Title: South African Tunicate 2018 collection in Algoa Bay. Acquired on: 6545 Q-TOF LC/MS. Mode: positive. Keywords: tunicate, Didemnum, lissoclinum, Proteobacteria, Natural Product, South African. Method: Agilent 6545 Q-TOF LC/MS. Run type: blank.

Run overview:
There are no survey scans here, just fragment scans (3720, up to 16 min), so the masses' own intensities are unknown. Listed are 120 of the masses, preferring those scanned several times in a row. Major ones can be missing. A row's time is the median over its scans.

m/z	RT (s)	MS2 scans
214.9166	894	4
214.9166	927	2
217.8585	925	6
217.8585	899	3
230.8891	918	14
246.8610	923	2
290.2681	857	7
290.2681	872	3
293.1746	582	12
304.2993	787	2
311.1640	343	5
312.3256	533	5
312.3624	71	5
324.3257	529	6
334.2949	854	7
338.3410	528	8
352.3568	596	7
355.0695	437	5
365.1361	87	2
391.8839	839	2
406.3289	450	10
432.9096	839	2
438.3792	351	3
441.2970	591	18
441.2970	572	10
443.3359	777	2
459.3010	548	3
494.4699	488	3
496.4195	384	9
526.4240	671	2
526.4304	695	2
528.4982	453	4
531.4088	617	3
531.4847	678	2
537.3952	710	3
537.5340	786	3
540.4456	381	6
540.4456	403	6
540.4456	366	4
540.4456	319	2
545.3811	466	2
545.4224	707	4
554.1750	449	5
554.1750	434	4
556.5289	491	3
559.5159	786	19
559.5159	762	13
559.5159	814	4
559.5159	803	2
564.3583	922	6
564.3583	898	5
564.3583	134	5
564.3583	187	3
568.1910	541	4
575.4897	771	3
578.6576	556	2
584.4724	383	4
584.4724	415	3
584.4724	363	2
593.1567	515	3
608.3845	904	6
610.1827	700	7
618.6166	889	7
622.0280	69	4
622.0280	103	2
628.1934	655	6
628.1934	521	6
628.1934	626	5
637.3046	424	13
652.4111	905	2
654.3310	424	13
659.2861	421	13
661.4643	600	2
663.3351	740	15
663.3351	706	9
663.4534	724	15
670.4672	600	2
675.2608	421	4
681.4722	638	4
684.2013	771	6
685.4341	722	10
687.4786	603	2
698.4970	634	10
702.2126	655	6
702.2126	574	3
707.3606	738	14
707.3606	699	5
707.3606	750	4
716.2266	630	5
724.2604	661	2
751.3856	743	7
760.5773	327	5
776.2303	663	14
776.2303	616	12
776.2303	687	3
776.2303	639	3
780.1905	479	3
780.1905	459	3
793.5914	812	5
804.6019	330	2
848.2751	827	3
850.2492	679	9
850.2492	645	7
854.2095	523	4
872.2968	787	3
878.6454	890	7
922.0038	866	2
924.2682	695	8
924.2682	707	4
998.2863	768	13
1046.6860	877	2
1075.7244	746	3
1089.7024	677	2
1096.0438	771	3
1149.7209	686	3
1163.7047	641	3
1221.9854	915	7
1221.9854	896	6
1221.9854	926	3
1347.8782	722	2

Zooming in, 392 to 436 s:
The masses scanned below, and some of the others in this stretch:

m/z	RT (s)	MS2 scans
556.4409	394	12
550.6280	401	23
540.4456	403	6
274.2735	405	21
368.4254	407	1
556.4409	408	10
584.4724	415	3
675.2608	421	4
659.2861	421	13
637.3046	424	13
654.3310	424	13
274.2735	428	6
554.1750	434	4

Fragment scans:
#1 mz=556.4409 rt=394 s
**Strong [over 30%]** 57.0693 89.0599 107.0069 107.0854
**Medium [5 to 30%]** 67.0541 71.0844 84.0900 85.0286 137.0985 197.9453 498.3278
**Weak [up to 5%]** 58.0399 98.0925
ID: Likely formula C28H58O9 ([M+NH4]+, ion C28H62NO9+).
Peak formulas, by exact mass:
107.0854 C8H11+
89.0599 C4H9O2+
85.0286 C4H5O2+
67.0541 C5H7+
57.0693 C4H9+
Chance of each structure for C28H58O9 [M+NH4]+:
Octaethylene glycol monododecyl ether, CCCCCCCCCCCCOCCOCCOCCOCCOCCOCCOCCOCCO (0.45)
CCCCCCOCCOCCOCCOCCOCCOCCOCCOCCOCCCCCC (0.05)
not listed (0.50)

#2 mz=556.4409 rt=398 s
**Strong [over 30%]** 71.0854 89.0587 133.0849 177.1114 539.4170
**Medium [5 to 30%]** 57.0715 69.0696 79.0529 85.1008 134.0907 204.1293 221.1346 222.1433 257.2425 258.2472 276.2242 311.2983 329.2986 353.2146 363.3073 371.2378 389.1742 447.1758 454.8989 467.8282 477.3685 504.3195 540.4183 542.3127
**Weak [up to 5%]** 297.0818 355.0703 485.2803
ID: Likely formula C28H58O9 ([M+NH4]+, ion C28H62NO9+).
Peak formulas, by exact mass:
539.4170 C28H59O9+ loss of NH3
177.1114 C8H17O4+
133.0849 C6H13O3+
89.0587 C4H9O2+
85.1008 C6H13+
71.0854 C5H11+
69.0696 C5H9+
Chance of each structure for C28H58O9 [M+NH4]+:
Octaethylene glycol monododecyl ether, CCCCCCCCCCCCOCCOCCOCCOCCOCCOCCOCCOCCO (0.50)
CCCCCCOCCOCCOCCOCCOCCOCCOCCOCCOCCCCCC (0.05)
not listed (0.45)

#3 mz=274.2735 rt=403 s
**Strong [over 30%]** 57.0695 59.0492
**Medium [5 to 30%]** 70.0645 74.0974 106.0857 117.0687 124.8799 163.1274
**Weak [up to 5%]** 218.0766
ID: Ion formula C16H36NO2+; adduct and structure open.
Peak formulas, by exact mass:
106.0857 C4H12NO2+
70.0645 C4H8N+
59.0492 C3H7O+
57.0695 C4H9+
Chance of each structure for C16H32O2 [M+NH4]+:
Dodecyl isobutyrate, CCCCCCCCCCCCOC(=O)C(C)C (0.28)
not listed (0.72)

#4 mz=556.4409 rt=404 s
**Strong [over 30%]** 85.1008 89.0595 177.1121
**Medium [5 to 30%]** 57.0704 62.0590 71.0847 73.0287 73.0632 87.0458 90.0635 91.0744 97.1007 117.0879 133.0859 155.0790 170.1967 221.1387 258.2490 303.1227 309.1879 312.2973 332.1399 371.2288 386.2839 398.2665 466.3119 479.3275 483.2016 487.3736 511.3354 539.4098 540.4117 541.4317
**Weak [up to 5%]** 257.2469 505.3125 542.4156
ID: Likely formula C28H58O9 ([M+NH4]+, ion C28H62NO9+).
Peak formulas, by exact mass:
540.4117 C27H58NO9+ loss of CH4
371.2288 C16H35O9+
257.2469 C16H33O2+
221.1387 C10H21O5+
177.1121 C8H17O4+
133.0859 C6H13O3+
97.1007 C7H13+
91.0744 C4H11O2+
89.0595 C4H9O2+
85.1008 C6H13+
73.0287 C3H5O2+
71.0847 C5H11+
57.0704 C4H9+
Chance of each structure for C28H58O9 [M+NH4]+:
Octaethylene glycol monododecyl ether, CCCCCCCCCCCCOCCOCCOCCOCCOCCOCCOCCOCCO (0.50)
CCCCCCOCCOCCOCCOCCOCCOCCOCCOCCOCCCCCC (0.03)
not listed (0.47)

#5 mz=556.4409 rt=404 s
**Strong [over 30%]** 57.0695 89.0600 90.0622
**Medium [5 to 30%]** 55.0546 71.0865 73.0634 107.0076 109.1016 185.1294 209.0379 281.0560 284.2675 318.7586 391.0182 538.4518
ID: Likely formula C28H58O9 ([M+NH4]+, ion C28H62NO9+).
Peak formulas, by exact mass:
109.1016 C8H13+
89.0600 C4H9O2+
71.0865 C5H11+
57.0695 C4H9+
55.0546 C4H7+
Chance of each structure for C28H58O9 [M+NH4]+:
Octaethylene glycol monododecyl ether, CCCCCCCCCCCCOCCOCCOCCOCCOCCOCCOCCOCCO (0.45)
CCCCCCCCOCCOCCOCCOCCOCCOCCOCCOCCOCCCC (0.06)
CCCCCCOCCOCCOCCOCCOCCOCCOCCOCCOCCCCCC (0.03)
not listed (0.46)

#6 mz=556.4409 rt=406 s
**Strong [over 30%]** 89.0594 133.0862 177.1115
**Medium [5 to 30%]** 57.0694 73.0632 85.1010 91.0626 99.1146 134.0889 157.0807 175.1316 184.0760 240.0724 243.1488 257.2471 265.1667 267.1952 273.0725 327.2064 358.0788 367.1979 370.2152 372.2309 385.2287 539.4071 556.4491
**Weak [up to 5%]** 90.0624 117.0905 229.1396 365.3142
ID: Likely formula C28H58O9 ([M+NH4]+, ion C28H62NO9+).
Peak formulas, by exact mass:
267.1952 C16H27O3+
257.2471 C16H33O2+
177.1115 C8H17O4+
133.0862 C6H13O3+
117.0905 C6H13O2+
89.0594 C4H9O2+
85.1010 C6H13+
57.0694 C4H9+
Chance of each structure for C28H58O9 [M+NH4]+:
Octaethylene glycol monododecyl ether, CCCCCCCCCCCCOCCOCCOCCOCCOCCOCCOCCOCCO (0.50)
CCCCCCOCCOCCOCCOCCOCCOCCOCCOCCOCCCCCC (0.05)
not listed (0.45)

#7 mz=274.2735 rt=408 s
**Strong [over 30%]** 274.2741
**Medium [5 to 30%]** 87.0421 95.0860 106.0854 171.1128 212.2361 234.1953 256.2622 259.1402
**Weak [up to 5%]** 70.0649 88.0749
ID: Ion formula C16H36NO2+; adduct and structure open.
Peak formulas, by exact mass:
274.2741 precursor
256.2622 C16H34NO+ loss of H2O
212.2361 C14H30N+ loss of C2H6O2
106.0854 C4H12NO2+
95.0860 C7H11+
88.0749 C4H10NO+
70.0649 C4H8N+

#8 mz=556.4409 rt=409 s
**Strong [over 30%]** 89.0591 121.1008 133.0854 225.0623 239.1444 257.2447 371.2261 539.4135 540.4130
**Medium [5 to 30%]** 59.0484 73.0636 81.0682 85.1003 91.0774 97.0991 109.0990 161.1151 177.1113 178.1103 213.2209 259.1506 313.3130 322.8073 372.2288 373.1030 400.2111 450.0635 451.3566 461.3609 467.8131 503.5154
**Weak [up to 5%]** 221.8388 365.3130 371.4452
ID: Ion formula C28H62NO9+; adduct and structure open. Class: Organooxygen compounds.
Peak formulas, by exact mass:
540.4130 C27H58NO9+ loss of CH4
539.4135 C28H59O9+ loss of NH3
371.2261 C16H35O9+
213.2209 C14H29O+
177.1113 C8H17O4+
133.0854 C6H13O3+
121.1008 C9H13+
89.0591 C4H9O2+
85.1003 C6H13+
59.0484 C3H7O+

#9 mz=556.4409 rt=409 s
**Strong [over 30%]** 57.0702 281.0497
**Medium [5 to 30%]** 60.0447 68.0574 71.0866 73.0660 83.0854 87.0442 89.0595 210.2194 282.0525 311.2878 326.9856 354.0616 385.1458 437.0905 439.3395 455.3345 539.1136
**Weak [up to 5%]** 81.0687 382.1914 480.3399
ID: Ion formula C28H62NO9+; adduct and structure open.
Peak formulas, by exact mass:
439.3395 C26H47O5+
89.0595 C4H9O2+
87.0442 C4H7O2+
83.0854 C6H11+
57.0702 C4H9+

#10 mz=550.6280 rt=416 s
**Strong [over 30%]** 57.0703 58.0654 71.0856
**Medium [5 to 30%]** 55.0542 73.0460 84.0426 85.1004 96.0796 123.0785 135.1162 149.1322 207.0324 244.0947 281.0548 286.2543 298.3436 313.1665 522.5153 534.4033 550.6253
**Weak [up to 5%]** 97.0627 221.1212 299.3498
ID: Ion formula C38H80N+; adduct and structure open.
Peak formulas, by exact mass:
550.6253 precursor
85.1004 C6H13+
71.0856 C5H11+
58.0654 C3H8N+
57.0703 C4H9+
55.0542 C4H7+

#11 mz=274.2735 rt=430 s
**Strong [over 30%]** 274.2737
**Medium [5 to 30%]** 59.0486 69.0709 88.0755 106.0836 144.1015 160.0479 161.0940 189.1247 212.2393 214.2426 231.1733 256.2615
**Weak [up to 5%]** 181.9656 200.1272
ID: Ion formula C16H36NO2+; adduct and structure open. This scan alone may not settle the call.

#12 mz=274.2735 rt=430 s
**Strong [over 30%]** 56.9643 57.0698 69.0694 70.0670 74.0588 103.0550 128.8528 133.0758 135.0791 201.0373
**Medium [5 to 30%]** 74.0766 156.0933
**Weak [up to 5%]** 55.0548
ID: Best ion formula, uncertain: C16H36NO2+.

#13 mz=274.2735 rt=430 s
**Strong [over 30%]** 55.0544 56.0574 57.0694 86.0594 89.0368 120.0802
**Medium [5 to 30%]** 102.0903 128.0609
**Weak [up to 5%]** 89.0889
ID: Best ion formula, uncertain: C16H36NO2+.

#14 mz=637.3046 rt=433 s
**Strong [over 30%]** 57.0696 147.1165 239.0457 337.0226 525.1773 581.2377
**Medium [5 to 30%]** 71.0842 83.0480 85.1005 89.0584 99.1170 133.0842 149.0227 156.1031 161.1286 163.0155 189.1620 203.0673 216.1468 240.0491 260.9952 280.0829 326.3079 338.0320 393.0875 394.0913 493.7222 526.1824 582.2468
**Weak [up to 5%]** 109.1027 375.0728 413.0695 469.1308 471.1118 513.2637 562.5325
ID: Tentatively Neomycin, NCC1OC(OC2C(CO)OC(OC3C(O)C(N)CC(N)C3OC3OC(CN)C(O)C(O)C3N)C2O)C(N)C(O)C1O or a related isomer (C23H46N6O13, [M+Na]+).
Peak formulas, by exact mass:
581.2377 C19H38N6NaO13+ loss of C4H8
525.1773 C15H30N6NaO13+
216.1468 C11H19N3Na+
161.1286 C7H17N2O2+
149.0227 C8H5O3+
147.1165 C11H15+
99.1170 C7H15+
85.1005 C6H13+
57.0696 C4H9+

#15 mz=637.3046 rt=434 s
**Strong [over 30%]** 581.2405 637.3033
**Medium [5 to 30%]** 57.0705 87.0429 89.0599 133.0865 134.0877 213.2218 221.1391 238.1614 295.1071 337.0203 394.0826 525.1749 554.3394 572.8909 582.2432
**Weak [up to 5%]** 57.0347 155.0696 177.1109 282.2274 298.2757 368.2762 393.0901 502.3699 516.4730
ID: Best ion formula, uncertain: C23H46N6NaO13+. This scan alone may not settle the call.
Peak formulas, by exact mass:
637.3033 precursor
581.2405 C19H38N6NaO13+ loss of C4H8
525.1749 C15H30N6NaO13+
394.0826 C9H17N5NaO11+
295.1071 C17H15N2O3+
213.2218 C14H29O+
177.1109 C7H14N4Na+
155.0696 C8H11O3+
133.0865 C6H13O3+
89.0599 C4H9O2+
57.0705 C4H9+

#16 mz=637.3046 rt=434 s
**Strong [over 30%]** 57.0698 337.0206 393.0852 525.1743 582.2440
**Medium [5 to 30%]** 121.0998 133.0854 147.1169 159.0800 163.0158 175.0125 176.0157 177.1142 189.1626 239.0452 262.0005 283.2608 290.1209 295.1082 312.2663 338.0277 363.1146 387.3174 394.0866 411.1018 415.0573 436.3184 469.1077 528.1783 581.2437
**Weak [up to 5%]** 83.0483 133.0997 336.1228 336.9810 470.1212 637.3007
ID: Tentatively Neomycin, NCC1OC(OC2C(CO)OC(OC3C(O)C(N)CC(N)C3OC3OC(CN)C(O)C(O)C3N)C2O)C(N)C(O)C1O or a related isomer (C23H46N6O13, [M+Na]+). Class: Organooxygen compounds.
Peak formulas, by exact mass:
637.3007 precursor
525.1743 C15H30N6NaO13+
312.2663 C20H35NNa+
283.2608 C14H31N6+
189.1626 C14H21+
177.1142 C9H13N4+
176.0157 C3H7NNaO6+
159.0800 C11H11O+
147.1169 C11H15+
133.0854 C6H13O3+
57.0698 C4H9+

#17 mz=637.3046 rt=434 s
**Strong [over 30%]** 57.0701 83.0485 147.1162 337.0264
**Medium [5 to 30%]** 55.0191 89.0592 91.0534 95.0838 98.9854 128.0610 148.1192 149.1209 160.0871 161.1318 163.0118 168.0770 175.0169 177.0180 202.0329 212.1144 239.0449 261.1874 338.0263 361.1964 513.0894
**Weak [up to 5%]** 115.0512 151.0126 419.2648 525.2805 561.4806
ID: Tentatively Neomycin, NCC1OC(OC2C(CO)OC(OC3C(O)C(N)CC(N)C3OC3OC(CN)C(O)C(O)C3N)C2O)C(N)C(O)C1O or a related isomer (C23H46N6O13, [M+Na]+).
Peak formulas, by exact mass:
239.0449 C13H7N2O3+
212.1144 C8H14N5O2+
168.0770 C7H10N3O2+
163.0118 C5H4N2NaO3+
161.1318 C12H17+
160.0871 C9H10N3+
147.1162 C11H15+
91.0534 C7H7+
89.0592 C4H9O2+
83.0485 C5H7O+
57.0701 C4H9+

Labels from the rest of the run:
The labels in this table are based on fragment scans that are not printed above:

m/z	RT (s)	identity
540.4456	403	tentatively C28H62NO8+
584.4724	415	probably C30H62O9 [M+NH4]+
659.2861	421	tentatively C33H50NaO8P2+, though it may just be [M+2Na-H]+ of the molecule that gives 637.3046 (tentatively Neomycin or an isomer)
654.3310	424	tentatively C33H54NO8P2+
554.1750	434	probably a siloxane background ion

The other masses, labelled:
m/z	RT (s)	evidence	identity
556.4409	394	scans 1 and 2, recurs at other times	probably C28H58O9 [M+NH4]+ (perhaps background, or a peak's tail)
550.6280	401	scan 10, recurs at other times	C38H80N+ (perhaps background, or a peak's tail)
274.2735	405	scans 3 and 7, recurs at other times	C16H36NO2+ (perhaps background, or a peak's tail)
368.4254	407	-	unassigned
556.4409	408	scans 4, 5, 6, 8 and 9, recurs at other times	probably C28H58O9 [M+NH4]+ (perhaps background, or a peak's tail)
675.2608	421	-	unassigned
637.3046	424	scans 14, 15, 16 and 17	tentatively Neomycin or an isomer, C23H46N6O13 [M+Na]+
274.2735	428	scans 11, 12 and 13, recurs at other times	probably C16H36NO2+ (perhaps background, or a peak's tail)